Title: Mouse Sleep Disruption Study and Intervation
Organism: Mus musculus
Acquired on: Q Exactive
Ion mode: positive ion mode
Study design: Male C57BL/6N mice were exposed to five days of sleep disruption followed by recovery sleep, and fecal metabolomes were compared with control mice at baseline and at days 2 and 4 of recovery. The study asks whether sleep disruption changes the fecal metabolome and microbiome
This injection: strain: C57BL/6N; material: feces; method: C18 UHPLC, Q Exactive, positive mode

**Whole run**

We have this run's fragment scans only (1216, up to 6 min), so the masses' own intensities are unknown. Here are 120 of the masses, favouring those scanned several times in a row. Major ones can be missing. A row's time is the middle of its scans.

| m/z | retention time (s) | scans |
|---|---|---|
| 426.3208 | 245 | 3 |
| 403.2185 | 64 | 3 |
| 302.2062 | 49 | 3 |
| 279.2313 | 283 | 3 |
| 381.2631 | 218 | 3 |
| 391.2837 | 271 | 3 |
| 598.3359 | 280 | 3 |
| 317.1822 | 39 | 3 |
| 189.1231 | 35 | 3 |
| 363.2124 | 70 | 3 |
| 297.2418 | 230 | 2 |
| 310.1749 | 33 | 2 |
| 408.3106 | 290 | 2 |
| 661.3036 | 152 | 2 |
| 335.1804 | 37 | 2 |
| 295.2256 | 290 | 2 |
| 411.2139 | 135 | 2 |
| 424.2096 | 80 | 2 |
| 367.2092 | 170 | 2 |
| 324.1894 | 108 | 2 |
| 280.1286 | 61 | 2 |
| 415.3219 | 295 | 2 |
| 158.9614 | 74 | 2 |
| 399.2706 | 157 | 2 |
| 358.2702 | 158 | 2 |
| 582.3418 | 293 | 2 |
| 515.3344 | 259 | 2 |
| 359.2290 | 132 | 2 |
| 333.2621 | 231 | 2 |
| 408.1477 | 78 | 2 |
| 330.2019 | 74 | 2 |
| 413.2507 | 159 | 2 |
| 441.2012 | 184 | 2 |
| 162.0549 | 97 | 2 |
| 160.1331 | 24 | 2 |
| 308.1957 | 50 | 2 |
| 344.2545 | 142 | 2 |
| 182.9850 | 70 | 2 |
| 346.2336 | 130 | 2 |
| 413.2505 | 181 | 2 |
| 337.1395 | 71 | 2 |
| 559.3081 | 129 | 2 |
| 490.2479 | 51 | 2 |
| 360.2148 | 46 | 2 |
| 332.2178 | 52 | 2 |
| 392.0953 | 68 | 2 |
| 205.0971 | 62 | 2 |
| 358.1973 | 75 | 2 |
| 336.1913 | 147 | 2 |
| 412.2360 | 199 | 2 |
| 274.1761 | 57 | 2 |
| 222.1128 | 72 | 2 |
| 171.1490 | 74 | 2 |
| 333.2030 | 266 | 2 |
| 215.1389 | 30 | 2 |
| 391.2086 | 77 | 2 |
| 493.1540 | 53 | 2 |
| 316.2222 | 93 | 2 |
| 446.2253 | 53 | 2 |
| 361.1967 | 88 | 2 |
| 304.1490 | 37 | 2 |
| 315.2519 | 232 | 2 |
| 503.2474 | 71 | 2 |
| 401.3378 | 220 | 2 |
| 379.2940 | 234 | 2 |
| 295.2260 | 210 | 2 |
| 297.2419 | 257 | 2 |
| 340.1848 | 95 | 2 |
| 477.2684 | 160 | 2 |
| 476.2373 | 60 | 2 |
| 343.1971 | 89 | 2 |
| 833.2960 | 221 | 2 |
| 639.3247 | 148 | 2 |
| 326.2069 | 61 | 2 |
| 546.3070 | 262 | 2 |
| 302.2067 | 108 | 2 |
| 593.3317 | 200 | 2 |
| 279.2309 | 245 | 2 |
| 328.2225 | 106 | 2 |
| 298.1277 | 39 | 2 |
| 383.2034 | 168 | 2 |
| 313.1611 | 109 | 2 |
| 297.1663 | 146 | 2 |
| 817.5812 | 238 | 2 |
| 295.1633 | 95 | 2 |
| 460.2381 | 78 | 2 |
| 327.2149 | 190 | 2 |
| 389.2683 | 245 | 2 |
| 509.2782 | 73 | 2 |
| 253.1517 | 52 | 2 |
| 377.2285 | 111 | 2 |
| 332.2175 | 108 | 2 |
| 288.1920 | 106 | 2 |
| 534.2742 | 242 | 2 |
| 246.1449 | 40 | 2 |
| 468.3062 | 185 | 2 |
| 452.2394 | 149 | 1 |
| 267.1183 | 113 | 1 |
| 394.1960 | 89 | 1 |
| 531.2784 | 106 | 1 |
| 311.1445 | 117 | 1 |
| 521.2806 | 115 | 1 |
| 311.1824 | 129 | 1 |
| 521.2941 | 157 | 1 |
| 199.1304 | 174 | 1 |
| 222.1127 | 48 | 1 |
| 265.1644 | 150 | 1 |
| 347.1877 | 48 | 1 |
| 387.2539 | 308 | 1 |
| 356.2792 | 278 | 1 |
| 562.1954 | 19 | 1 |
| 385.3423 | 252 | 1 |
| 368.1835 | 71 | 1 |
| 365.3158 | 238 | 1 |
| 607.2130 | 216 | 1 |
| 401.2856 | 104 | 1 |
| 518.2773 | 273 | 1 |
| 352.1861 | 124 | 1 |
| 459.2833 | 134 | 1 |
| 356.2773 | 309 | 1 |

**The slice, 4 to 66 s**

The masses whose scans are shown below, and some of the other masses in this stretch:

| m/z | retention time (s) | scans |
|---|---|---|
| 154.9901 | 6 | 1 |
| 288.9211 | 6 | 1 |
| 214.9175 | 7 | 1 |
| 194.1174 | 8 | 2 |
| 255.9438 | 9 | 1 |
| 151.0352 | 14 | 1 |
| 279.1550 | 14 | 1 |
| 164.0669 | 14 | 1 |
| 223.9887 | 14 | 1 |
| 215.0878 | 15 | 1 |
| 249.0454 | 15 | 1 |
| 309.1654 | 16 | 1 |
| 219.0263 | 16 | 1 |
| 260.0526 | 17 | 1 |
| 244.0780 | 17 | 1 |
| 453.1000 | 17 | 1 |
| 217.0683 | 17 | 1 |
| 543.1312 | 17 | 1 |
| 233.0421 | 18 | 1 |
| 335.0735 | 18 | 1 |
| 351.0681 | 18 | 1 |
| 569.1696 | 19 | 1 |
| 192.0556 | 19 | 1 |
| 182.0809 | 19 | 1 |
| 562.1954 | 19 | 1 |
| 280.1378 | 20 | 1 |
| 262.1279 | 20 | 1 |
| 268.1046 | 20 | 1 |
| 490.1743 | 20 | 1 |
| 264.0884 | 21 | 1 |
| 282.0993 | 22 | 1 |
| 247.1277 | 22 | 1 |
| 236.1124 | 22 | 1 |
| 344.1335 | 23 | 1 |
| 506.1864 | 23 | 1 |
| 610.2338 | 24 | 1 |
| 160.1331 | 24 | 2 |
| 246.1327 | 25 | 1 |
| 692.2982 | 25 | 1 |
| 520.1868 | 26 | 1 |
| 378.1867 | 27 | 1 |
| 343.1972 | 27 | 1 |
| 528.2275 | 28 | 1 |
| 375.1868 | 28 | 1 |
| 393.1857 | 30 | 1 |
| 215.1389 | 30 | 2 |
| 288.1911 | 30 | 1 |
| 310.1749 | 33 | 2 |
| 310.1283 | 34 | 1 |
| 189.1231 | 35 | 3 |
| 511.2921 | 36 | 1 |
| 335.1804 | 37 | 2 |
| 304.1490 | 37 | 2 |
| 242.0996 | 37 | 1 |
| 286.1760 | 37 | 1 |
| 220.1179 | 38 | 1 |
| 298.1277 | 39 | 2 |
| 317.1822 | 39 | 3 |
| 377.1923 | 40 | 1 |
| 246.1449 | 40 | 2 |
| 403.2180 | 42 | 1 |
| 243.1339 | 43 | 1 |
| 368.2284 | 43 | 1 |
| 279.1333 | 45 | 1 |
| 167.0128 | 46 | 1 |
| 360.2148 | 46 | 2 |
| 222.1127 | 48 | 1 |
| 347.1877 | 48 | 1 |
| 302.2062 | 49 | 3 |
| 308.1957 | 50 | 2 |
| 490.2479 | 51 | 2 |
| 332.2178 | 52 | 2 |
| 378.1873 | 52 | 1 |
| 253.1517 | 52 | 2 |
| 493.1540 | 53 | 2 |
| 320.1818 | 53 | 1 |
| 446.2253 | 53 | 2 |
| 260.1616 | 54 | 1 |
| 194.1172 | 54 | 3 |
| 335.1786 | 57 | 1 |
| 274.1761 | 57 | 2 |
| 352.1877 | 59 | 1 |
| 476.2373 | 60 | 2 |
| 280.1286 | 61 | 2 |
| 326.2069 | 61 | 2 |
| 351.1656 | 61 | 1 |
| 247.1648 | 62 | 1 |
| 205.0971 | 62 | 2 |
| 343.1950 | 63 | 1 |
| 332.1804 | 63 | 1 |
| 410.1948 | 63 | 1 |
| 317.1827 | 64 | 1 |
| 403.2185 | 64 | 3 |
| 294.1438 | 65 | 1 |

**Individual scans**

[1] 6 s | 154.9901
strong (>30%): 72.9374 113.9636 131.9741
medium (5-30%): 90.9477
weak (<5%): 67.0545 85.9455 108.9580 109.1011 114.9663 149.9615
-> Likely inorganic or metal-containing ion. Estimated probability 0.80.

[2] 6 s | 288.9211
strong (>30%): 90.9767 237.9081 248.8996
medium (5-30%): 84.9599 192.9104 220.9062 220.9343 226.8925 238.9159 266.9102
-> Likely inorganic or metal-containing ion. Estimated probability 0.80.

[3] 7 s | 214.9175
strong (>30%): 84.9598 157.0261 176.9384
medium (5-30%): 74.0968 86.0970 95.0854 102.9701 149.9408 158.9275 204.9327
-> Likely inorganic or metal-containing ion. Estimated probability 0.80.

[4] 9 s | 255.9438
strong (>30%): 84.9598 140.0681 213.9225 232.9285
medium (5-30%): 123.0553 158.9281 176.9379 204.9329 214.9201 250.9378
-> Likely inorganic or metal-containing ion. Estimated probability 0.80.

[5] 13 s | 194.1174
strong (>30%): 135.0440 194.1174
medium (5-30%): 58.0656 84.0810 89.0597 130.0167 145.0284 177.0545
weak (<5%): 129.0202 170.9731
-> Likely formula C11H15NO2 ([M+H]+, ion C11H16NO2+). A better scan would help confirm this. Estimated probability 0.82.
Fragment ions:
58.0656 = C3H8N+ (C8H8O2 lost)
84.0810 = C5H10N+ (C6H6O2 lost)
135.0440 = C8H7O2+ (C3H9N lost)
194.1174 = C11H16NO2+ precursor

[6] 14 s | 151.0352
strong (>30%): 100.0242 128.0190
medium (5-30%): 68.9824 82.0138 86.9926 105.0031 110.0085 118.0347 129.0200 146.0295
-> Reads as magnesium adduct ion (MgC5H7N2O2+). Estimated probability 0.79.

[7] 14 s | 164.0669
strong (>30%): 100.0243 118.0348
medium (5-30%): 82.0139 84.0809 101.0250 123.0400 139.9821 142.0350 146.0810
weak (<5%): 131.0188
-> Reads as magnesium adduct ion (MgC6H10N3O+). Estimated probability 0.87.

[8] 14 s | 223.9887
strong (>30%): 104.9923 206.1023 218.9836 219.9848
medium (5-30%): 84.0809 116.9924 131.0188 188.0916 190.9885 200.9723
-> No confident match or formula.

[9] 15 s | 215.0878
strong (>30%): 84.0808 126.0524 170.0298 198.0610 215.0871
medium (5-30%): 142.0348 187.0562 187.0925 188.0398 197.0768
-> Losses from the precursor: NH3 to 198.0610, H2O to 197.0768, CO to 187.0925, C2H7N to 170.0298.

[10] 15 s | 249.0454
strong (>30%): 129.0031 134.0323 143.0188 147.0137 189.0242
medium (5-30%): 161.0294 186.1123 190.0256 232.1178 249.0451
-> Losses from the precursor: C2H4O2 to 189.0242. Formula candidates: C6H9N4O7+ 0.20.

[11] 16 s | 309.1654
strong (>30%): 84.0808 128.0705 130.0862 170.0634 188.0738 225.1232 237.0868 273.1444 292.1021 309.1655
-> [M+H]+ of C12H24N2O7; best candidate, uncertain: fructosyl-lysine, NC(CCCCNCC(=O)C(O)C(O)C(O)CO)C(=O)O. A better scan would help confirm this. Estimated probability 0.56.
Possible structures for C12H24N2O7 [M+H]+ (probability):
fructosyl-lysine, NC(CCCCNCC(=O)C(O)C(O)C(O)CO)C(=O)O (56%)
NCCCCC(NCC1(O)OC(CO)C(O)C1O)C(=O)O (3%)
NCCCCC(NCC(=O)C(O)C(O)C(O)CO)C(=O)O (3%)
e-Fructoselysine, NC(CCCCNCC1(O)OC(CO)C(O)C1O)C(=O)O (3%)
not listed (35%)
Fragment ions:
84.0808 = C5H10N+
128.0705 = C6H10NO2+ (C6H15NO5 lost)
130.0862 = C6H12NO2+ (C6H13NO5 lost)
225.1232 = C11H17N2O3+
273.1444 = C12H21N2O5+ (2 H2O lost)
309.1655 = C12H25N2O7+ precursor

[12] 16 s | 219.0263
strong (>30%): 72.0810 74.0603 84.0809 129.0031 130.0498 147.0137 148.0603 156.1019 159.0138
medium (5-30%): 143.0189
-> Fragments with one fitting formula: 130.0498 C5H8NO3+, 74.0603 C3H8NO+.

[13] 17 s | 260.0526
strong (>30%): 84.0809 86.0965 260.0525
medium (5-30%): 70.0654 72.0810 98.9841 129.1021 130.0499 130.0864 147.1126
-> Ion formula probably C8H15KNO6+. This ion alone may not settle the call. Estimated probability 0.66.
Fragment ions:
70.0654 = C4H8N+ (C4H7KO6 lost)
72.0810 = C4H10N+ (C4H5KO6 lost)
84.0809 = C5H10N+ (C3H5KO6 lost)
86.0965 = C5H12N+ (C3H3KO6 lost)
98.9841 = C2H4KO2+ (C6H11NO4 lost)
130.0499 = C5H8NO3+ (C3H7KO3 lost)
130.0864 = C6H12NO2+ (C2H3KO4 lost)
260.0525 = C8H15KNO6+ precursor

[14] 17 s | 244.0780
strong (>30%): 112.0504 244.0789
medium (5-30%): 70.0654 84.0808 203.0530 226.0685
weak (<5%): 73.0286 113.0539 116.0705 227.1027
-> Likely formula C8H15NO6 ([M+Na]+, ion C8H15NNaO6+). Estimated probability 0.80.
Possible structures for C8H15NO6 [M+Na]+ (probability):
N-Acetyl-D-Mannosamine, CC(=O)NC(C=O)C(O)C(O)C(O)CO (21%)
N-acetylglucosamine, CC(=O)NC1C(O)OC(CO)C(O)C1O (11%)
not listed (68%)
Fragment ions:
70.0654 = C4H8N+ (C4H7NaO6 lost)
84.0808 = C5H10N+ (C3H5NaO6 lost)
116.0705 = C5H10NO2+ (C3H5NaO4 lost)
203.0530 = C6H12NaO6+ (C2H3N lost)
226.0685 = C8H13NNaO5+ (H2O lost)
244.0789 = C8H15NNaO6+ precursor

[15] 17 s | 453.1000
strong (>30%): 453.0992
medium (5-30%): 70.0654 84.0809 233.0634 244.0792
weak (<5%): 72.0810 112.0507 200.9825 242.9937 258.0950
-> Fragments with one fitting formula: 84.0809 C5H10N+, 72.0810 C4H10N+, 70.0654 C4H8N+. Possible markers: 84.0809 (lysine or pipecolate immonium), 70.0654 (proline immonium).

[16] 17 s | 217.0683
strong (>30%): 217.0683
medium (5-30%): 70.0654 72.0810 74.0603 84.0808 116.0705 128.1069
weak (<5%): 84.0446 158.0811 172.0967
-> Fragments with one fitting formula: 84.0446 C4H6NO+, 74.0603 C3H8NO+, 70.0654 C4H8N+. Possible markers: 84.0446 (glutamate or glutamine fragment), 70.0654 (proline immonium).

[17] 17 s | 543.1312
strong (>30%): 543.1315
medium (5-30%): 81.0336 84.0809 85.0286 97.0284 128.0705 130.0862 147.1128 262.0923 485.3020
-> Fragments with one fitting formula: 85.0286 C4H5O2+, 84.0809 C5H10N+. Possible markers: 84.0809 (lysine or pipecolate immonium).

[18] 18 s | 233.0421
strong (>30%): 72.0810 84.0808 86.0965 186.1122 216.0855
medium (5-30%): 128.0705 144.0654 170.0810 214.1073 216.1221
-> Fragments with one fitting formula: 144.0654 C6H10NO3+, 84.0808 C5H10N+, 72.0810 C4H10N+. Possible markers: 84.0808 (lysine or pipecolate immonium).

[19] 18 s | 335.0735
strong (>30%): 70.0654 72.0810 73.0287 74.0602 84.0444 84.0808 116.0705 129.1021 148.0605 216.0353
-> Fragments with one fitting formula: 116.0705 C5H10NO2+, 84.0808 C5H10N+, 84.0444 C4H6NO+, 74.0602 C3H8NO+, 73.0287 C3H5O2+, 72.0810 C4H10N+, 70.0654 C4H8N+. Possible markers: 84.0808 (lysine or pipecolate immonium), 84.0444 (glutamate or glutamine fragment), 70.0654 (proline immonium).

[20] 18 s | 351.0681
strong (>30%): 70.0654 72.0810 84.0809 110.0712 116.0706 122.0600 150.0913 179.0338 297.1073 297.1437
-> Fragments with one fitting formula: 116.0706 C5H10NO2+, 84.0809 C5H10N+, 72.0810 C4H10N+, 70.0654 C4H8N+. Possible markers: 84.0809 (lysine or pipecolate immonium), 70.0654 (proline immonium).

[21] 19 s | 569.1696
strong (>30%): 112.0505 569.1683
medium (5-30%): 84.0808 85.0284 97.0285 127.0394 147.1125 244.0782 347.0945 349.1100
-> Fragments with one fitting formula: 147.1125 C6H15N2O2+, 127.0394 C6H7O3+, 85.0284 C4H5O2+, 84.0808 C5H10N+. Possible markers: 84.0808 (lysine or pipecolate immonium). Formula candidates: C19H25N10O11+ 0.14.

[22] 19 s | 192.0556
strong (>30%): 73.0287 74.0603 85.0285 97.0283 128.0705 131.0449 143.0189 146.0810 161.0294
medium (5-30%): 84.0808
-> Fragments with one fitting formula: 146.0810 C6H12NO3+, 74.0603 C3H8NO+, 73.0287 C3H5O2+.

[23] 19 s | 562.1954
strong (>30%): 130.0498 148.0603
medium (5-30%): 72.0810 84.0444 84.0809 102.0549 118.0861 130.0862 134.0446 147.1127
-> Fragments with one fitting formula: 130.0498 C5H8NO3+, 118.0861 C5H12NO2+, 102.0549 C4H8NO2+, 84.0809 C5H10N+, 84.0444 C4H6NO+, 72.0810 C4H10N+. Possible markers: 84.0444 (glutamate or glutamine fragment).

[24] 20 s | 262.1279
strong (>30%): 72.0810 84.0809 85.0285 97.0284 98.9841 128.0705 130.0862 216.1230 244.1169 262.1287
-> The ion is C11H20NO6+. Estimated probability 0.97. Likely class: Carboxylic acids and derivatives. A better scan would help confirm this.
Fragment ions:
72.0810 = C4H10N+ (C7H10O6 lost)
84.0809 = C5H10N+ (C6H10O6 lost)
85.0285 = C4H5O2+ (C7H15NO4 lost)
97.0284 = C5H5O2+ (C6H15NO4 lost)
128.0705 = C6H10NO2+ (C5H10O4 lost)
130.0862 = C6H12NO2+ (C5H8O4 lost)
216.1230 = C10H18NO4+ (CH2O2 lost)
244.1169 = C11H18NO5+ (H2O lost)
262.1287 = C11H20NO6+ precursor

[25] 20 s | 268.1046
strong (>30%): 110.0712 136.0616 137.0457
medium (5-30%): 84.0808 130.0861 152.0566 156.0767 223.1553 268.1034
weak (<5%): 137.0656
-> Likely Adenosine, Nc1ncnc2c1ncn2C1OC(CO)C(O)C1O (C10H13N5O4, [M+H]+). Estimated probability 0.76. Likely class: Purine nucleosides.
Possible structures for C10H13N5O4 [M+H]+ (probability):
Adenosine, Nc1ncnc2c1ncn2C1OC(CO)C(O)C1O (76%)
not listed (24%)
Fragment ions:
84.0808 = C5H10N+ (C5H4N4O4 lost)
110.0712 = C5H8N3+ (C5H6N2O4 lost)
130.0861 = C6H12NO2+ (C4H2N4O2 lost)
136.0616 = C5H6N5+ protonated adenine
137.0457 = C5H5N4O+ (C5H9NO3 lost)
152.0566 = C5H6N5O+ (C5H8O3 lost)
156.0767 = C6H10N3O2+ (C4H4N2O2 lost)
268.1034 = C10H14N5O4+ precursor

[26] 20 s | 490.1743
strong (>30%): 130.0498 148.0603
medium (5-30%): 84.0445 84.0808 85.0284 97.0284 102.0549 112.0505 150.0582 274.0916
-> Fragments with one fitting formula: 130.0498 C5H8NO3+, 102.0549 C4H8NO2+, 85.0284 C4H5O2+, 84.0808 C5H10N+, 84.0445 C4H6NO+. Possible markers: 84.0445 (glutamate or glutamine fragment).

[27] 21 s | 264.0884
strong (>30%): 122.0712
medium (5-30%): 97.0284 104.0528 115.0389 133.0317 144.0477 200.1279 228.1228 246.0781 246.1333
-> Losses from the precursor: H2O to 246.0781. Fragments with one fitting formula: 115.0389 C5H7O3+.

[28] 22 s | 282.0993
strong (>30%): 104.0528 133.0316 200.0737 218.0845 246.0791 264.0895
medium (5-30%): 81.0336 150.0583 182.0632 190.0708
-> Likely formula C10H19NO6S ([M+H]+, ion C10H20NO6S+). Estimated probability 0.86.
Possible structures for C10H19NO6S [M+H]+ (probability):
CSCCC(NCC(=O)C(O)C(O)CO)C(=O)O (12%)
not listed (88%)
Fragment ions:
81.0336 = C5H5O+
104.0528 = C4H10NS+ (C6H10O6 lost)
133.0316 = C5H9O2S+ (C5H11NO4 lost)
150.0583 = C5H12NO2S+ (C5H8O4 lost)
182.0632 = C9H12NOS+
190.0708 = C7H12NO5+ (C3H8OS lost)
200.0737 = C9H14NO2S+
218.0845 = C9H16NO3S+ (CH2O2 + H2O lost)
246.0791 = C10H16NO4S+ (2 H2O lost)
264.0895 = C10H18NO5S+ (H2O lost)

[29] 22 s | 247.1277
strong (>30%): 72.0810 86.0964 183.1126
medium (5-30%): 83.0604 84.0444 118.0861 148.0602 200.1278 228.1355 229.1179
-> Likely formula C10H18N2O5 ([M+H]+, ion C10H19N2O5+). Estimated probability 0.98. Likely class: Carboxylic acids and derivatives.
Possible structures for C10H18N2O5 [M+H]+ (probability):
Ile-Asp, CCC(C)C(N)C(=O)NC(CC(=O)O)C(=O)O (13%)
Leu-Asp, CC(C)CC(N)C(=O)NC(CC(=O)O)C(=O)O (11%)
Asp-Ile, CCC(C)C(NC(=O)C(N)CC(=O)O)C(=O)O (7%)
not listed (69%)
Fragment ions:
72.0810 = C4H10N+ (C6H9NO5 lost)
83.0604 = C4H7N2+ (C6H12O5 lost)
84.0444 = C4H6NO+ (C6H13NO4 lost)
86.0964 = C5H12N+ (C5H7NO5 lost)
118.0861 = C5H12NO2+ (C5H7NO3 lost)
148.0602 = C5H10NO4+ (C5H9NO lost)
183.1126 = C9H15N2O2+ (CH2O2 + H2O lost)
229.1179 = C10H17N2O4+ (H2O lost)

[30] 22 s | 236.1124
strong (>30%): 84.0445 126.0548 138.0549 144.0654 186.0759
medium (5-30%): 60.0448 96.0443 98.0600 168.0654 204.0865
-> [M+H]+ of C9H17NO6; probably Methyl 2-acetamido-2-deoxy-glucopyranoside, COC1OC(CO)C(O)C(O)C1NC(C)=O or a near isomer. Estimated probability 0.83. Likely class: Organooxygen compounds.
Possible structures for C9H17NO6 [M+H]+ (probability):
Methyl 2-acetamido-2-deoxy-glucopyranoside, COC1OC(CO)C(O)C(O)C1NC(C)=O (29%)
COC1OC(CO)C(O)C(NC(C)=O)C1O (4%)
COC1OC(C(O)CO)C(O)C1NC(C)=O (3%)
not listed (64%)
Fragment ions:
60.0448 = C2H6NO+ (C7H12O5 lost)
84.0445 = C4H6NO+ (C5H12O5 lost)
96.0443 = C5H6NO+
98.0600 = C5H8NO+ (C4H10O5 lost)
126.0548 = C6H8NO2+
138.0549 = C7H8NO2+
144.0654 = C6H10NO3+ (C3H8O3 lost)
168.0654 = C8H10NO3+
186.0759 = C8H12NO4+
204.0865 = C8H14NO5+ (CH4O lost)

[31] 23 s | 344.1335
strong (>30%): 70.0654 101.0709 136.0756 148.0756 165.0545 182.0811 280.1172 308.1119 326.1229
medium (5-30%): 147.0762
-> [M+H]+ of C15H21NO8; probably N-Fructosyl tyrosine, O=C(O)C(Cc1ccc(O)cc1)NCC1(O)OC(CO)C(O)C1O or a near isomer. Estimated probability 0.87. Likely class: Carboxylic acids and derivatives.
Possible structures for C15H21NO8 [M+H]+ (probability):
N-Fructosyl tyrosine, O=C(O)C(Cc1ccc(O)cc1)NCC1(O)OC(CO)C(O)C1O (27%)
N-(1-deoxy-fructopyranos-1-yl)-tyrosine betaine, O=C(O)C(Cc1ccc(O)cc1)NCC1(O)OCC(O)C(O)C1O (15%)
O=C(O)C(Cc1ccc(O)cc1)NCC(=O)C(O)C(O)C(O)CO (3%)
not listed (55%)
Fragment ions:
70.0654 = C4H8N+
136.0756 = C8H10NO+
148.0756 = C9H10NO+ (C6H12O7 lost)
165.0545 = C9H9O3+ (C6H13NO5 lost)
182.0811 = C9H12NO3+ (C6H10O5 lost)
280.1172 = C14H18NO5+ (CH2O2 + H2O lost)
308.1119 = C15H18NO6+ (2 H2O lost)
326.1229 = C15H20NO7+ (H2O lost)

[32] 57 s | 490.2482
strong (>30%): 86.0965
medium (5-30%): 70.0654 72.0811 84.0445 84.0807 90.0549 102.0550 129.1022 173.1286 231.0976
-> Likely formula C20H35N5O9 ([M+H]+, ion C20H36N5O9+). A better scan would help confirm this. Estimated probability 0.85.
Fragment ions:
70.0654 = C4H8N+
72.0811 = C4H10N+
84.0445 = C4H6NO+
84.0807 = C5H10N+
86.0965 = C5H12N+
90.0549 = C3H8NO2+
102.0550 = C4H8NO2+
173.1286 = C8H17N2O2+
231.0976 = C9H15N2O5+

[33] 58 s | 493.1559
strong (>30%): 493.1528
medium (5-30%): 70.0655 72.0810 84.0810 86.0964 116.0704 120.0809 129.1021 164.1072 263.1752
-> Fragments with one fitting formula: 120.0809 C8H10N+, 116.0704 C5H10NO2+, 86.0964 C5H12N+, 84.0810 C5H10N+, 72.0810 C4H10N+, 70.0655 C4H8N+. Possible markers: 120.0809 (phenylalanine immonium), 86.0964 (leucine or isoleucine immonium), 84.0810 (lysine or pipecolate immonium).

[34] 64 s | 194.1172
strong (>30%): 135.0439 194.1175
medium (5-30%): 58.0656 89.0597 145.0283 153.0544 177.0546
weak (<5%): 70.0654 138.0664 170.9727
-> Ion formula probably C11H16NO2+. Estimated probability 0.79.
Possible structures for C11H16NO2 [M]+ (probability):
(4-carboxyphenyl)methyl-trimethylazanium, C[N+](C)(C)Cc1ccc(C(=O)O)cc1 (16%)
not listed (84%)
Fragment ions:
58.0656 = C3H8N+ (C8H8O2 lost)
70.0654 = C4H8N+ (C7H8O2 lost)
135.0439 = C8H7O2+ (C3H9N lost)
194.1175 = C11H16NO2+ precursor

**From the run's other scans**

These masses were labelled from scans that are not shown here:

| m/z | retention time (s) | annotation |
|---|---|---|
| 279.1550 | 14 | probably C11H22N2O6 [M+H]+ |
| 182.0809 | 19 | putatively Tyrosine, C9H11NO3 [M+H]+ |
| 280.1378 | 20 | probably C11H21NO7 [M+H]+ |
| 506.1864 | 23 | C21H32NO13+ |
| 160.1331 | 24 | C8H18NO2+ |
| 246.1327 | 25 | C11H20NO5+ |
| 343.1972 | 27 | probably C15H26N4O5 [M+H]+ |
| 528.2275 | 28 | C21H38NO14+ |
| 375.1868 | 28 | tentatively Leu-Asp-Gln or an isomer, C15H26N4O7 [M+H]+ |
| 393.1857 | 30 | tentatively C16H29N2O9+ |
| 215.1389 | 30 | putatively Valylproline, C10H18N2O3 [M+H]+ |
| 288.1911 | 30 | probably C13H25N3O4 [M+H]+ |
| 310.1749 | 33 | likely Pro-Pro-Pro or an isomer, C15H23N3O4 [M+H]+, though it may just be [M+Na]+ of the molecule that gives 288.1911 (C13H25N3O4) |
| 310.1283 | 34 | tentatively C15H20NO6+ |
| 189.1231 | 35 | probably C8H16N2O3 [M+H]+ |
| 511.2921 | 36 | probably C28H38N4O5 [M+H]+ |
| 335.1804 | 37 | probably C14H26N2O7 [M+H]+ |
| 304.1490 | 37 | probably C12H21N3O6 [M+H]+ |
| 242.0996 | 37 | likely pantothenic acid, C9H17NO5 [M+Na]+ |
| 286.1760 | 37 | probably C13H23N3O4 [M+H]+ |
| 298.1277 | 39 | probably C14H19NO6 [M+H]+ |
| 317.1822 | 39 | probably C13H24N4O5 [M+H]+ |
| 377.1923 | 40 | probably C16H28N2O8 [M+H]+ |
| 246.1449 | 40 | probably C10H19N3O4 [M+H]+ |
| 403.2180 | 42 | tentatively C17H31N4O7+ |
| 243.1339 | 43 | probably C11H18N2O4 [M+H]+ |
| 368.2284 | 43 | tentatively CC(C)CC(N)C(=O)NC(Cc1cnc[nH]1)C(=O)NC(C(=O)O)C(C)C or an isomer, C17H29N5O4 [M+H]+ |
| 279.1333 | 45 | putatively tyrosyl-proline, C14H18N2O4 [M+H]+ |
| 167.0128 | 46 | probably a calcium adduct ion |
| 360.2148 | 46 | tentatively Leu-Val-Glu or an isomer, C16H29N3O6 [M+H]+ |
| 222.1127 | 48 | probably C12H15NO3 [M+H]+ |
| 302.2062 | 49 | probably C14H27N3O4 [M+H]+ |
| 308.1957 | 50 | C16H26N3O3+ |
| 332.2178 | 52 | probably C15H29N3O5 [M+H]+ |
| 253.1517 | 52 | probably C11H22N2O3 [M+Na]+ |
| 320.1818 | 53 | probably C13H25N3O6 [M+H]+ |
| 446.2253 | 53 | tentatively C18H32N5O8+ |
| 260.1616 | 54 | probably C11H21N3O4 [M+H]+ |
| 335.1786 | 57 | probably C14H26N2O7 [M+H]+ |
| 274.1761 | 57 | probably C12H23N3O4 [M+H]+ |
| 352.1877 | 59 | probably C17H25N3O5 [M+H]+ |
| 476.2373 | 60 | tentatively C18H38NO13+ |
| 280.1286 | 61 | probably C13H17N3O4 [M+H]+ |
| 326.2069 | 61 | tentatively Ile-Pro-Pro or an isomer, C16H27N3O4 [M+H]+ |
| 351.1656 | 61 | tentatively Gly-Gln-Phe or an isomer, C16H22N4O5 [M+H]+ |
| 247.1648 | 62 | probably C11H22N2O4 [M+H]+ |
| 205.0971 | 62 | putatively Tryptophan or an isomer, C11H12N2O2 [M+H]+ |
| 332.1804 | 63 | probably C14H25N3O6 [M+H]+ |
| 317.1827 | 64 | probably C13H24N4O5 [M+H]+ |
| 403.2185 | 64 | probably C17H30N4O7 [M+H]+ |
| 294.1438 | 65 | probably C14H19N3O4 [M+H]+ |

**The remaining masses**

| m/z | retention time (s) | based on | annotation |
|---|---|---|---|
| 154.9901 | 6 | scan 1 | probably an inorganic or metal-containing ion |
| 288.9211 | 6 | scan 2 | probably an inorganic or metal-containing ion |
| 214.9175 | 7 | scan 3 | probably an inorganic or metal-containing ion |
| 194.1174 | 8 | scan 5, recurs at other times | probably C11H15NO2 [M+H]+ (perhaps background, or a peak's tail) |
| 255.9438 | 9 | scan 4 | probably an inorganic or metal-containing ion |
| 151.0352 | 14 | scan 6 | probably a magnesium adduct ion |
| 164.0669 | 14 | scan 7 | probably a magnesium adduct ion |
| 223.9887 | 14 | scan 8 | unknown |
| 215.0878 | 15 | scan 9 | unknown |
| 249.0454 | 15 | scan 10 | unknown |
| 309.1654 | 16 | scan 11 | tentatively fructosyl-lysine, C12H24N2O7 [M+H]+ |
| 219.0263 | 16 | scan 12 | unknown |
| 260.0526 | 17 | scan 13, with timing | probably [M+K]+ of the molecule that gives 244.0780 (C8H15NO6) |
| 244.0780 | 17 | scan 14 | probably C8H15NO6 [M+Na]+ |
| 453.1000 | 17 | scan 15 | unknown |
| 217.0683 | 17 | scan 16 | unknown |
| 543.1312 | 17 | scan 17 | unknown |
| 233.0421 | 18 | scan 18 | unknown |
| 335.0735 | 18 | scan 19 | unknown |
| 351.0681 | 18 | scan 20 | unknown |
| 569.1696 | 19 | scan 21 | unknown |
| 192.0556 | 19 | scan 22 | unknown |
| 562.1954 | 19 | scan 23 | unknown |
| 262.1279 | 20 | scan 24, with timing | probably [M+H-H2O]+ of the molecule that gives 280.1378 (C11H21NO7) |
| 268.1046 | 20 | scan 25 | likely Adenosine, C10H13N5O4 [M+H]+ |
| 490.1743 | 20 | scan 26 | unknown |
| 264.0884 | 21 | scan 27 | unknown |
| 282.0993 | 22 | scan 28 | probably C10H19NO6S [M+H]+ |
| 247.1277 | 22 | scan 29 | probably C10H18N2O5 [M+H]+ |
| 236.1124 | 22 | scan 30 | likely Methyl 2-acetamido-2-deoxy-glucopyranoside or an isomer, C9H17NO6 [M+H]+ |
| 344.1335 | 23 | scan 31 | likely N-Fructosyl tyrosine or an isomer, C15H21NO8 [M+H]+ |
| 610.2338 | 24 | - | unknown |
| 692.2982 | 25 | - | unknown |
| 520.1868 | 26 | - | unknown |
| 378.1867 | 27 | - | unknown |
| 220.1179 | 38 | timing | probably [M+H]+ of the molecule that gives 242.0996 (likely pantothenic acid) |
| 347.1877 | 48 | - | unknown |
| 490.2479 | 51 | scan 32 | probably C20H35N5O9 [M+H]+ |
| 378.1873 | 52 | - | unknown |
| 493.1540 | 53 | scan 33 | unknown |
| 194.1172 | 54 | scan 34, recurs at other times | tentatively C11H16NO2+ (perhaps background, or a peak's tail) |
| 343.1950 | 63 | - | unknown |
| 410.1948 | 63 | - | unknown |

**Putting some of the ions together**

- At 17 s, 2 masses probably come from one molecule, C8H15NO6: 244.0780 [M+Na]+ and 260.0526 [M+K]+.
- At 20 s, 2 masses probably come from one molecule, C11H21NO7: 280.1378 [M+H]+ and 262.1279 [M+H-H2O]+.
- At 37 s, 2 masses probably come from one molecule, likely pantothenic acid (C9H17NO5): 242.0996 [M+Na]+ and 220.1179 [M+H]+.